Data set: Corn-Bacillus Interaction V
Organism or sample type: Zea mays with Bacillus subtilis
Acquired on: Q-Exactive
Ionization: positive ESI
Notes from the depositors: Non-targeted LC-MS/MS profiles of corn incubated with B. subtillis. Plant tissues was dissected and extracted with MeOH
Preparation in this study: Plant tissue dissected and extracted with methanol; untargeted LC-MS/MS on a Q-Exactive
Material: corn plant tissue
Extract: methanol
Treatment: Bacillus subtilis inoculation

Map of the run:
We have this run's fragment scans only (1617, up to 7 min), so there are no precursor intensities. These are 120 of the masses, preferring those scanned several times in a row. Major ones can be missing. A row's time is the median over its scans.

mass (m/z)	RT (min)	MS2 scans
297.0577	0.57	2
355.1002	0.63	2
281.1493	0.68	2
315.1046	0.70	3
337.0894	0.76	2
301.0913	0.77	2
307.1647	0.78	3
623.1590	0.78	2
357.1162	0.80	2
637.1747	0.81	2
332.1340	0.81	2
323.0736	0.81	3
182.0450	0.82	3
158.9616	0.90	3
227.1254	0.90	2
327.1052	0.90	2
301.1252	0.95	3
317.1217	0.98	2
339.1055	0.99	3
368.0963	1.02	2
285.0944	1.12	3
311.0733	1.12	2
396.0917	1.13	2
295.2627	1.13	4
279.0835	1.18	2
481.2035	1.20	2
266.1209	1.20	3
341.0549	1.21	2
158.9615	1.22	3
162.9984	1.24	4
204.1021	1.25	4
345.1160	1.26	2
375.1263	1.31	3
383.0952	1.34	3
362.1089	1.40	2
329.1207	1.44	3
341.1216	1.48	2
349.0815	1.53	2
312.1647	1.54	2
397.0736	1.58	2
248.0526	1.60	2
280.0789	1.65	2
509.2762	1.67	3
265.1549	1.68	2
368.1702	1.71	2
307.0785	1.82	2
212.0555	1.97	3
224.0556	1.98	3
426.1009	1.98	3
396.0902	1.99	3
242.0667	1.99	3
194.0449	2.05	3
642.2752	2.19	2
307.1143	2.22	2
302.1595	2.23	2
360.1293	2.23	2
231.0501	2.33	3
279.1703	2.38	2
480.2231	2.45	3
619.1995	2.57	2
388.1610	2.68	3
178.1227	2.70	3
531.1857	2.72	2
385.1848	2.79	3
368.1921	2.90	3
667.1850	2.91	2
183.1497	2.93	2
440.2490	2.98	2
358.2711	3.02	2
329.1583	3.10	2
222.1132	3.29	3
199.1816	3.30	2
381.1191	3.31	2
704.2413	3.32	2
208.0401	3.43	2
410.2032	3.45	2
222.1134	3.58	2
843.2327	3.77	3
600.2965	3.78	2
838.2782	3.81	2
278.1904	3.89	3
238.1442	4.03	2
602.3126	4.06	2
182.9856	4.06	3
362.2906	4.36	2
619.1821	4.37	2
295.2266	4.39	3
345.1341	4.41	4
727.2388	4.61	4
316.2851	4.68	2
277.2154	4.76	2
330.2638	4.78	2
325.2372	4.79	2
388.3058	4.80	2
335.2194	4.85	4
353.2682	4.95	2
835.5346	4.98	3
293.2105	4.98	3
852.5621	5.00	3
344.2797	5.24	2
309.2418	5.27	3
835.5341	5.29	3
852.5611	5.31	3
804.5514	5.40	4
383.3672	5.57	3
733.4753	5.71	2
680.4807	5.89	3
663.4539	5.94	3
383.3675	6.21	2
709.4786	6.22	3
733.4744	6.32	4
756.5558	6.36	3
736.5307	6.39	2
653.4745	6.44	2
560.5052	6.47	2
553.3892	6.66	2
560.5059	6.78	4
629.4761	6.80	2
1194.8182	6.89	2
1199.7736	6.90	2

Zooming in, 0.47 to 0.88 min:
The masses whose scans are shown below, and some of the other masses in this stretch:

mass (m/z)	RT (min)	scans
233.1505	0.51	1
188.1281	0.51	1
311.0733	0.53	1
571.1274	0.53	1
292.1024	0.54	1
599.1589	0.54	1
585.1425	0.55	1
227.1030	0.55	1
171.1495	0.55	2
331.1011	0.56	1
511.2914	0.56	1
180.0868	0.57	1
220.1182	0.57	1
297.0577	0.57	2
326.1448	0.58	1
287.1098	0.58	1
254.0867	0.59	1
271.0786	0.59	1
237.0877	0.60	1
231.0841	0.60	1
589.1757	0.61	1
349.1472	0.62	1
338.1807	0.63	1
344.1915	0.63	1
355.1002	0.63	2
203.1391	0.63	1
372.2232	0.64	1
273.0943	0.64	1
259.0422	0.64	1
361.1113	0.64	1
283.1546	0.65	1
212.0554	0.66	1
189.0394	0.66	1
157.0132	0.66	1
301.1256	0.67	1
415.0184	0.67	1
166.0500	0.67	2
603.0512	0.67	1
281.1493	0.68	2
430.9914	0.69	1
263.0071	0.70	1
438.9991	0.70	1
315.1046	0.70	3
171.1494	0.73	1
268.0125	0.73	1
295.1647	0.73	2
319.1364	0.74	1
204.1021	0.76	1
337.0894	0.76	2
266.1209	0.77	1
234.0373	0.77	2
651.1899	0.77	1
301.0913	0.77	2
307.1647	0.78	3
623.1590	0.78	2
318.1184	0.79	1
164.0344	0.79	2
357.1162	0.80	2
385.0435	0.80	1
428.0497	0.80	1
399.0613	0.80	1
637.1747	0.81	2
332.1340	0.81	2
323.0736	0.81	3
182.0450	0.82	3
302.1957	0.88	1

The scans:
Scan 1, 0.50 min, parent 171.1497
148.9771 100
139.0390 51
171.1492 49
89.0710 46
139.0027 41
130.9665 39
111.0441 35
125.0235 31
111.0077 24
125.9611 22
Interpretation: Tentative composition C9H19N2O+. The call may need more than this one scan. Much of the strong signal is not assigned to this ion.

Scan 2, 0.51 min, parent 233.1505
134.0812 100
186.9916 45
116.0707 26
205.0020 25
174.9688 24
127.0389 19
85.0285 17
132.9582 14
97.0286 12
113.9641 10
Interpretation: Ion C10H21N2O4+, likely [M+H]+ of C10H20N2O4; structure open. A better scan would help confirm this. Estimated probability 0.71.
Peaks:
85.0285 C4H5O2+
97.0286 C5H5O2+
116.0707 C5H10NO2+
127.0389 C6H7O3+
134.0812 C5H12NO3+

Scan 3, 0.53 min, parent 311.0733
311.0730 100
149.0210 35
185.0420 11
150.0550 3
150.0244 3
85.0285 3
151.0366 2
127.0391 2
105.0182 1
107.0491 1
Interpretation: Ion formula C12H16NaO8+; adduct and structure open. May be an in-source fragment. Estimated probability 0.94.
Peaks:
85.0285 C4H5O2+
105.0182 C3H5O4+
127.0391 C6H7O3+
149.0210 C6H6NaO3+
151.0366 C6H8NaO3+
185.0420 C6H10NaO5+
311.0730 C12H16NaO8+ precursor

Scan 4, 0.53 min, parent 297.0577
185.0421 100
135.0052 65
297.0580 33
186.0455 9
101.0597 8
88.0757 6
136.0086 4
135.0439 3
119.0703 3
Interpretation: Tentative composition C11H14NaO8+. Estimated probability 0.66.
Peaks:
101.0597 C5H9O2+
135.0052 C5H4NaO3+
185.0421 C6H10NaO5+
297.0580 C11H14NaO8+ precursor
Possible structures for C11H14O8 [M+Na]+ (probability):
O=C(OC1OC(CO)C(O)C(O)C1O)c1ccco1 (in silico) (0.13)
Erigeroside, O=c1ccocc1OC1OC(CO)C(O)C(O)C1O (0.03)
not listed (0.84)

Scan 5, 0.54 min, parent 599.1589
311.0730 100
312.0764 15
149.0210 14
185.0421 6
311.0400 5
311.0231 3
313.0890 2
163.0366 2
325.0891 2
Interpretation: Ion formula C24H32NaO16+; adduct and structure open. Estimated probability 0.98.
Peaks:
149.0210 C6H6NaO3+
185.0421 C6H10NaO5+
311.0400 C13H11O9+
311.0730 C12H16NaO8+

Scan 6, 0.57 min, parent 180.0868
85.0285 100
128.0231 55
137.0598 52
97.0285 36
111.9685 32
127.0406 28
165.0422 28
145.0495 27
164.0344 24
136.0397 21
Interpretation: Ion formula C6H14NO5+; adduct and structure open. Much of the strong signal is not assigned to this ion.

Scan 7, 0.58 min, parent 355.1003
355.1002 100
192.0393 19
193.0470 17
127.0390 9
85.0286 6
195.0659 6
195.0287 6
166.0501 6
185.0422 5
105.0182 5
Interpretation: Tentatively Leonuriside A, COc1cc(O)cc(OC)c1OC1OC(CO)C(O)C(O)C1O or a related isomer (C14H20O9, [M+Na]+). Estimated probability 0.52.
Peaks:
85.0286 C4H5O2+
105.0182 C3H5O4+
127.0390 C6H7O3+
185.0422 C6H10NaO5+
192.0393 C8H9NaO4+•
193.0470 C8H10NaO4+
195.0287 C9H7O5+
195.0659 C10H11O4+
355.1002 C14H20NaO9+ precursor
Possible structures for C14H20O9 [M+Na]+ (probability):
Leonuriside A, COc1cc(O)cc(OC)c1OC1OC(CO)C(O)C(O)C1O (0.18)
Koaburaside, COc1cc(OC2OC(CO)C(O)C(O)C2O)cc(OC)c1O (0.08)
not listed (0.74)

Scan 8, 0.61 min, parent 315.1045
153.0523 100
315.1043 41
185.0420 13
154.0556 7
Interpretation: Ion C12H20NaO8+, likely [M+Na]+ of C12H20O8; structure open. A better scan would help confirm this. Estimated probability 0.71.
Peaks:
153.0523 C6H10NaO3+
185.0420 C6H10NaO5+
315.1043 C12H20NaO8+ precursor

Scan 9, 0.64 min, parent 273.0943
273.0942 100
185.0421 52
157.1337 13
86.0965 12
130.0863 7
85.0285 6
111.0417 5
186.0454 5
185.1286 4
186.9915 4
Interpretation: Low-mass fragments fit 130.0863 C6H12NO2+, 86.0965 C5H12N+, 85.0285 C4H5O2+. Formula: undetermined. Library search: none.

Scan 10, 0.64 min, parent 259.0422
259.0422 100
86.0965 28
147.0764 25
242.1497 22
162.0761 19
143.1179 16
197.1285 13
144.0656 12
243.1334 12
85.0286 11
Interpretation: Low-mass fragments fit 85.0286 C4H5O2+. Formula: undetermined. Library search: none.

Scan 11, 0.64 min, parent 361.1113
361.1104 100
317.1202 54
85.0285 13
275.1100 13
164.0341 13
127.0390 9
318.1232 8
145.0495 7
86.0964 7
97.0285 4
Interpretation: Neutral losses: CO2 to 317.1202, C3H2O3 to 275.1100. Low-mass fragments fit 127.0390 C6H7O3+, 97.0285 C5H5O2+, 86.0964 C5H12N+, 85.0285 C4H5O2+. Formula: undetermined. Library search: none.

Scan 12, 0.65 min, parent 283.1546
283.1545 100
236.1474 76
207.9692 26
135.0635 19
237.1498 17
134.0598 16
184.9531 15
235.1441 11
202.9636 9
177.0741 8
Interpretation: Tentative composition C15H23O5+. A better scan would help confirm this.

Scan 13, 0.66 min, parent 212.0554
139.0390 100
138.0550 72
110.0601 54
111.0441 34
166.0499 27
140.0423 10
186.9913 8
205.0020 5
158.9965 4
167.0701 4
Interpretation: [M+H]+ of C9H9NO5, probably DIMBOA, COc1ccc2c(c1)OC(O)C(=O)N2O. Estimated probability 0.74.
Peaks:
110.0601 C6H8NO+
111.0441 C6H7O2+
138.0550 C7H8NO2+
139.0390 C7H7O3+
166.0499 C8H8NO3+
Possible structures for C9H9NO5 [M+H]+ (probability):
DIMBOA, COc1ccc2c(c1)OC(O)C(=O)N2O (0.74)
2,5-dihydroxy-7-methoxy-4H-1,4-benzoxazin-3-one, COc1cc(O)c2c(c1)OC(O)C(=O)N2 (0.03)
not listed (0.23)

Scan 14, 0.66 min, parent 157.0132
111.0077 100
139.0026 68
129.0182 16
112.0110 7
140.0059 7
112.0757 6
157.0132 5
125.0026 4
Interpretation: Tentatively Aconitic acid, O=C(O)C=C(CC(=O)O)C(=O)O or a related isomer (C6H6O6, [M+H-H2O]+). Estimated probability 0.52.
Peaks:
111.0077 C5H3O3+
129.0182 C5H5O4+
157.0132 C6H5O5+ precursor

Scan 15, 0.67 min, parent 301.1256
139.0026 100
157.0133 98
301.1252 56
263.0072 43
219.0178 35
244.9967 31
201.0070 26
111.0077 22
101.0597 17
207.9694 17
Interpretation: Tentative composition C12H22NaO7+. This ion alone may not settle the call. Estimated probability 0.89.
Peaks:
101.0597 C5H9O2+
111.0077 C5H3O3+
157.0133 C6H5O5+
301.1252 C12H22NaO7+ precursor

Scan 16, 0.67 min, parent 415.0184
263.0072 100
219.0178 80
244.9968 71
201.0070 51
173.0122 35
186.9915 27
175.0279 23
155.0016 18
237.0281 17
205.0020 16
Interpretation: Likely metal adduct ion. Estimated probability 0.69.

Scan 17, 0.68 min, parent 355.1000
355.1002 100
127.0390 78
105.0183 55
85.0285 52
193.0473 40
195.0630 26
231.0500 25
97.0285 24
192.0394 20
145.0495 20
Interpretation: Ion C14H20NaO9+, likely [M+Na]+ of C14H20O9; structure open. Estimated probability 0.89.
Peaks:
85.0285 C4H5O2+
97.0285 C5H5O2+
105.0183 C3H5O4+
127.0390 C6H7O3+
145.0495 C6H9O4+
192.0394 C8H9NaO4+•
193.0473 C8H10NaO4+
195.0630 C8H12NaO4+
231.0500 C9H11O7+
355.1002 C14H20NaO9+ precursor
Possible structures for C14H20O9 [M+Na]+ (probability):
Koaburaside, COc1cc(OC2OC(CO)C(O)C(O)C2O)cc(OC)c1O (0.07)
Leonuriside A, COc1cc(O)cc(OC)c1OC1OC(CO)C(O)C(O)C1O (0.04)
not listed (0.89)

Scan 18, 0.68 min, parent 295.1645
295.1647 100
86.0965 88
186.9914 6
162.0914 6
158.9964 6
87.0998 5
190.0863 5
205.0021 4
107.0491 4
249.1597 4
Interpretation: Low-mass fragments fit 86.0965 C5H12N+. Tentative formulas, best first: C15H23N2O4+, score 0.25. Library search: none.

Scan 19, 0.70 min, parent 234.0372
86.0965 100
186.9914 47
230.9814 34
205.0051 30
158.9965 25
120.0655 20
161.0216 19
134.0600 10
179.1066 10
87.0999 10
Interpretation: Ion formula C9H9NNaO5+; adduct and structure open. This ion alone may not settle the call. Much of the strong signal is not assigned to this ion.

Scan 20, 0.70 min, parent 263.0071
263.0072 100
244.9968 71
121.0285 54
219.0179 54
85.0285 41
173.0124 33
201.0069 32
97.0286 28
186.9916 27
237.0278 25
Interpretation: Reads as iron adduct ion (FeC5H11N4O5+). A better scan would help confirm this. Estimated probability 0.81.

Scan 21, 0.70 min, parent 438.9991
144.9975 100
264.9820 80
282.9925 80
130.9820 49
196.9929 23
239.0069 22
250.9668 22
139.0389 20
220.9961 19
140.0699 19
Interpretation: Formula: undetermined. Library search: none.

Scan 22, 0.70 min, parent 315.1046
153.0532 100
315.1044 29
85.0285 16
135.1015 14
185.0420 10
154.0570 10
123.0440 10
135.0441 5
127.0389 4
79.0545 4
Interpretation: Tentative composition C12H20NaO8+. A better scan would help confirm this. Estimated probability 0.66.
Peaks:
79.0545 C6H7+
85.0285 C4H5O2+
123.0440 C7H7O2+
127.0389 C6H7O3+
135.0441 C8H7O2+
135.1015 C6H15O3+
153.0532 C6H10NaO3+
185.0420 C6H10NaO5+
315.1044 C12H20NaO8+ precursor

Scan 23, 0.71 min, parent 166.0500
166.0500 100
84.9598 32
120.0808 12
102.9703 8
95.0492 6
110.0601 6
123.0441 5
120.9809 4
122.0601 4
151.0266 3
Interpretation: Ion formula C8H8NO3+; adduct and structure open. A better scan would help confirm this.

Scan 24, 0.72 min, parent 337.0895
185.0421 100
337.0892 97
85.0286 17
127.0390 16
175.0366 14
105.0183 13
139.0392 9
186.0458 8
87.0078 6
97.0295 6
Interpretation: Ion C14H18NaO8+, likely [M+Na]+ of C14H18O8; structure open. Estimated probability 0.82.
Peaks:
85.0286 C4H5O2+
87.0078 C3H3O3+
105.0183 C3H5O4+
127.0390 C6H7O3+
139.0392 C7H7O3+
175.0366 C8H8NaO3+
185.0421 C6H10NaO5+
337.0892 C14H18NaO8+ precursor

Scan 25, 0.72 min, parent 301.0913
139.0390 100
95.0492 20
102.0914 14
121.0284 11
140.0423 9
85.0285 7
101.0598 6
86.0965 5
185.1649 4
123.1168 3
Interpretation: Ion C13H17O8+, likely [M+H]+ of C13H16O8; structure open. Estimated probability 0.98.
Peaks:
85.0285 C4H5O2+
95.0492 C6H7O+
101.0598 C5H9O2+
121.0284 C7H5O2+
139.0390 C7H7O3+
Possible structures for C13H16O8 [M+H]+ (probability):
Benzoic acid + 1O, O-Hex, O=C(O)c1ccc(OC2OC(CO)C(O)C(O)C2O)cc1 (0.10)
1-(4-Hydroxybenzoyl)glucose, O=C(OC1OC(CO)C(O)C(O)C1O)c1ccc(O)cc1 (0.09)
not listed (0.81)

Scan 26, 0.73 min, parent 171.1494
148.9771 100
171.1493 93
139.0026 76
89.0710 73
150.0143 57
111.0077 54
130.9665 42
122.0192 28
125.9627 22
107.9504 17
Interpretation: Tentative composition C9H19N2O+. The call may need more than this one scan. Much of the strong signal is not assigned to this ion.

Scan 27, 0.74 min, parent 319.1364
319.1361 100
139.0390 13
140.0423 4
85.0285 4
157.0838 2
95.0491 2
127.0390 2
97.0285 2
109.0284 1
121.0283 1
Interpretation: Ion C12H24NaO8+, likely [M+Na]+ of C12H24O8; structure open. Estimated probability 0.88.
Peaks:
85.0285 C4H5O2+
95.0491 C6H7O+
97.0285 C5H5O2+
109.0284 C6H5O2+
121.0283 C7H5O2+
127.0390 C6H7O3+
139.0390 C7H7O3+
157.0838 C6H14NaO3+
319.1361 C12H24NaO8+ precursor

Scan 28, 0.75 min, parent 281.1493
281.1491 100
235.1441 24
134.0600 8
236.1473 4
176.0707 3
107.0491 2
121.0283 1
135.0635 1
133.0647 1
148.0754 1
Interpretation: Tentative composition C14H21N2O4+. Estimated probability 0.90.
Peaks:
107.0491 C7H7O+
121.0283 C7H5O2+
133.0647 C9H9O+
134.0600 C8H8NO+
176.0707 C10H10NO2+
235.1441 C13H19N2O2+
281.1491 C14H21N2O4+ precursor
Possible structures for C14H20N2O4 [M+H]+ (probability):
CCC(C)C(N=Cc1c(CO)cnc(C)c1O)C(=O)O (0.17)
Val-Tyr, CC(C)C(N)C(=O)NC(Cc1ccc(O)cc1)C(=O)O (0.03)
not listed (0.80)

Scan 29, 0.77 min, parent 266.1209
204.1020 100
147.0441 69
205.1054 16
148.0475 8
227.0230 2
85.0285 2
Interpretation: Ion C14H20NO2S+, likely [M]+ of C14H20NO2S; structure open. Estimated probability 0.87.
Peaks:
147.0441 C9H7O2+
204.1020 C12H14NO2+
Possible structures for C14H20NO2S [M]+ (probability):
C[S+](C)CCCNC(=O)C=Cc1ccc(O)cc1 (in silico) (0.24)
not listed (0.76)

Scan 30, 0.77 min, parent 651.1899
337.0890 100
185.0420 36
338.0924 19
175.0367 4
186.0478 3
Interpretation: Elutes with scan 24, and together they fit one molecule, C14H18O8, as [M+Na]+ there and [2M+Na]+ here. So this ion is probably C28H36NaO16+.
Peaks:
175.0367 C8H8NaO3+
185.0420 C6H10NaO5+
337.0890 C14H18NaO8+

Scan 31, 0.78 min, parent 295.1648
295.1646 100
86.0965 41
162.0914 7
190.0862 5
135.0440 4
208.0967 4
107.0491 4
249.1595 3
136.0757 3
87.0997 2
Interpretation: Tentative composition C15H23N2O4+. Estimated probability 0.64.
Peaks:
86.0965 C5H12N+
107.0491 C7H7O+
135.0440 C8H7O2+
136.0757 C8H10NO+
162.0914 C10H12NO+
190.0862 C11H12NO2+
208.0967 C11H14NO3+
249.1595 C14H21N2O2+
295.1646 C15H23N2O4+ precursor
Possible structures for C15H22N2O4 [M+H]+ (probability):
H-Leu-Tyr-OH, CC(C)CC(N)C(=O)NC(Cc1ccc(O)cc1)C(=O)O (0.15)
Ile-Tyr, CCC(C)C(N)C(=O)NC(Cc1ccc(O)cc1)C(=O)O (0.05)
not listed (0.80)

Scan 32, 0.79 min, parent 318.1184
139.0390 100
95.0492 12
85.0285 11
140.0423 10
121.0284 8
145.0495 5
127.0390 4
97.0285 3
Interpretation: Comes out with scan 25, and the two masses fit one molecule, C13H16O8, as [M+H]+ there and [M+NH4]+ here. Tentatively Benzoic acid + 1O, O-Hex, O=C(O)c1ccc(OC2OC(CO)C(O)C(O)C2O)cc1 or a related isomer (C13H16O8, [M+NH4]+). Estimated probability 0.62.
Peaks:
85.0285 C4H5O2+
95.0492 C6H7O+
121.0284 C7H5O2+
127.0390 C6H7O3+
139.0390 C7H7O3+
145.0495 C6H9O4+
Possible structures for C13H16O8 [M+NH4]+ (probability):
Benzoic acid + 1O, O-Hex, O=C(O)c1ccc(OC2OC(CO)C(O)C(O)C2O)cc1 (0.14)
glucosyl salicylate, O=C(OC1OC(CO)C(O)C(O)C1O)c1ccccc1O (0.04)
1-(4-Hydroxybenzoyl)glucose, O=C(OC1OC(CO)C(O)C(O)C1O)c1ccc(O)cc1 (0.04)
not listed (0.78)

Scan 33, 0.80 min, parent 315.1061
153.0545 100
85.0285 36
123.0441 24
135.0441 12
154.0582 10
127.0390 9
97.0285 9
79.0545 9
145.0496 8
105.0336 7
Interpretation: Low-mass fragments fit 127.0390 C6H7O3+, 123.0441 C7H7O2+, 97.0285 C5H5O2+, 85.0285 C4H5O2+, 79.0545 C6H7+. Formula: undetermined. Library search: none. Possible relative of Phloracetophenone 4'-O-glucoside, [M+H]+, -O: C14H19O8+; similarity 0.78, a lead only.

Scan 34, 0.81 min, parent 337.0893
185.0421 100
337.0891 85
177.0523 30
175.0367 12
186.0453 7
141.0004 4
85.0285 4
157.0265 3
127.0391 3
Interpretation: Ion C14H18NaO8+, likely [M+Na]+ of C14H18O8; structure open. Estimated probability 0.91.
Peaks:
175.0367 C8H8NaO3+
177.0523 C8H10NaO3+
185.0421 C6H10NaO5+
337.0891 C14H18NaO8+ precursor

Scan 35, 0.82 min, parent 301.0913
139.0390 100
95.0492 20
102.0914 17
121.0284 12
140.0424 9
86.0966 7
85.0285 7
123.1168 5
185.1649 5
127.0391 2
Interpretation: Comes out with scan 32, and the two masses fit one molecule, C13H16O8, as [M+NH4]+ there and [M+H]+ here. The ion is then C13H17O8+.
Peaks:
85.0285 C4H5O2+
95.0492 C6H7O+
121.0284 C7H5O2+
123.1168 C9H15+
139.0390 C7H7O3+
Possible structures for C13H16O8 [M+H]+ (probability):
Benzoic acid + 1O, O-Hex, O=C(O)c1ccc(OC2OC(CO)C(O)C(O)C2O)cc1 (0.10)
1-(4-Hydroxybenzoyl)glucose, O=C(OC1OC(CO)C(O)C(O)C1O)c1ccc(O)cc1 (0.09)
not listed (0.81)

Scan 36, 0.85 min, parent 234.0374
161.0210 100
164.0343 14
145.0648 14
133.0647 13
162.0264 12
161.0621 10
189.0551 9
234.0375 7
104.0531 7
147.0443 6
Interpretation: Ion C9H9NNaO5+, likely [M+Na]+ of C9H9NO5; structure open. This ion alone may not settle the call. Estimated probability 0.91.
Peaks:
147.0443 C9H7O2+
161.0210 C7H6NaO3+
164.0343 C8H6NO3+
234.0375 C9H9NNaO5+ precursor

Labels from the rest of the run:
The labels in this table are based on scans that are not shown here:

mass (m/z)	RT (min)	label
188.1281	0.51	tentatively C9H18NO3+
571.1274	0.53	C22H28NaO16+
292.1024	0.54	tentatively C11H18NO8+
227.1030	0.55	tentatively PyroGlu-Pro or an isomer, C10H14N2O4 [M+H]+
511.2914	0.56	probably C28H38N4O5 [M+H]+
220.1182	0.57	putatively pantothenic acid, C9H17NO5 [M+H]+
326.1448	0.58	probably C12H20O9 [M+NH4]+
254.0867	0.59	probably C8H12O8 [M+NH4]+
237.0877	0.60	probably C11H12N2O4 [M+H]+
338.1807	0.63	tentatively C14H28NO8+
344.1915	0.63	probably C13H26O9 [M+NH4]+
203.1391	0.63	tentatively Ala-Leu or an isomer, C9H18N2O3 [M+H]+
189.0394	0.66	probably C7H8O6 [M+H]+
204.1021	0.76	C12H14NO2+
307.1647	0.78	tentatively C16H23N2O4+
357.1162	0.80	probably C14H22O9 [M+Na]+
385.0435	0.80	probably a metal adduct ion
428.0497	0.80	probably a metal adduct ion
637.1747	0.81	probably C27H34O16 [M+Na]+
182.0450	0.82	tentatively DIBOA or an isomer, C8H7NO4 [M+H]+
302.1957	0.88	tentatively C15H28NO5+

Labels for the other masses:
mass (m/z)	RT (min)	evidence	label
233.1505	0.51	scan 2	probably C10H20N2O4 [M+H]+
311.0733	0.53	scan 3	C12H16NaO8+
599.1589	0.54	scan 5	C24H32NaO16+
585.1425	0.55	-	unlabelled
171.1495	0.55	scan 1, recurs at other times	tentatively C9H19N2O+ (the spectrum may be mixed) (perhaps background, or a peak's tail)
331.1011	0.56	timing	probably [M+Na]+ of the molecule that gives 326.1448 (C12H20O9)
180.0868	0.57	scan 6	probably C6H14NO5+ (the spectrum may be mixed)
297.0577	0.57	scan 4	tentatively C11H14NaO8+
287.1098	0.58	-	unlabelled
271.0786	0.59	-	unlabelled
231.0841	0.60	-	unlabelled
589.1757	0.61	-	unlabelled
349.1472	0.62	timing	probably [M+Na]+ of the molecule that gives 344.1915 (C13H26O9)
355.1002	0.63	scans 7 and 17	tentatively Leonuriside A or an isomer, C14H20O9 [M+Na]+
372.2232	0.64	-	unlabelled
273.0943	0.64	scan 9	unlabelled
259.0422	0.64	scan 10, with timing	probably [M+Na]+ of the molecule that gives 254.0867 (C8H12O8)
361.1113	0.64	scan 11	unlabelled
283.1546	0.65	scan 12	tentatively C15H23O5+
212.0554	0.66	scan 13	likely DIMBOA, C9H9NO5 [M+H]+
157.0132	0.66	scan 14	tentatively Aconitic acid or an isomer, C6H6O6 [M+H-H2O]+
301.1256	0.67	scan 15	tentatively C12H22NaO7+
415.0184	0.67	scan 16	probably a metal adduct ion
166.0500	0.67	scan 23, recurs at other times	probably C8H8NO3+ (perhaps background, or a peak's tail)
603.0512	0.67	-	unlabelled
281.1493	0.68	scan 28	tentatively C14H21N2O4+
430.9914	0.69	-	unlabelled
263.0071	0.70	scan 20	probably an iron adduct ion
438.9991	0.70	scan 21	unlabelled
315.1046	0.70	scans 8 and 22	probably C12H20O8 [M+Na]+
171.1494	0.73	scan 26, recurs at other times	tentatively C9H19N2O+ (the spectrum may be mixed) (perhaps background, or a peak's tail)
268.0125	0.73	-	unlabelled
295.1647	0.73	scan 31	tentatively C15H23N2O4+
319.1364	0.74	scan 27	probably C12H24O8 [M+Na]+
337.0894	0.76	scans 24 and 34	probably C14H18O8 [M+Na]+
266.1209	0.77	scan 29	probably C14H20NO2S [M]+
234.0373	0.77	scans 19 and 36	probably C9H9NO5 [M+Na]+
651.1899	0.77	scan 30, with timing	probably [2M+Na]+ of the molecule that gives 337.0894 (C14H18O8)
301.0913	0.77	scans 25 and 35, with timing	probably [M+H]+ of the molecule that gives 318.1184 (tentatively Benzoic acid + 1O, O-Hex or an isomer)
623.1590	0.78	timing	probably [2M+Na]+ of the molecule that gives 318.1184 (tentatively Benzoic acid + 1O, O-Hex or an isomer)
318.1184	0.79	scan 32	tentatively Benzoic acid + 1O, O-Hex or an isomer, C13H16O8 [M+NH4]+
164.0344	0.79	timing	probably [M+H-H2O]+ of the molecule that gives 182.0450 (tentatively DIBOA or an isomer)
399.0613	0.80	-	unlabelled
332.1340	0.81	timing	probably [M+NH4]+ of the molecule that gives 337.0894 (C14H18O8)
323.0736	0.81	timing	probably [M+Na]+ of the molecule that gives 318.1184 (tentatively Benzoic acid + 1O, O-Hex or an isomer)

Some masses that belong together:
- At 0.58 min, 2 masses probably come from one molecule, C12H20O9: 326.1448 [M+NH4]+ and 331.1011 [M+Na]+.
- At 0.59 min, 2 masses probably come from one molecule, C8H12O8: 254.0867 [M+NH4]+ and 259.0422 [M+Na]+.
- At 0.63 min, 2 masses probably come from one molecule, C13H26O9: 344.1915 [M+NH4]+ and 349.1472 [M+Na]+.
- At 0.76 min, 3 masses probably come from one molecule, C14H18O8: 337.0894 [M+Na]+, 332.1340 [M+NH4]+ and 651.1899 [2M+Na]+.
- At 0.79 min, 4 masses probably come from one molecule, tentatively Benzoic acid + 1O, O-Hex or an isomer (C13H16O8): 318.1184 [M+NH4]+, 301.0913 [M+H]+, 323.0736 [M+Na]+ and 623.1590 [2M+Na]+.
- At 0.82 min, 2 masses probably come from one molecule, tentatively DIBOA or an isomer (C8H7NO4): 182.0450 [M+H]+ and 164.0344 [M+H-H2O]+.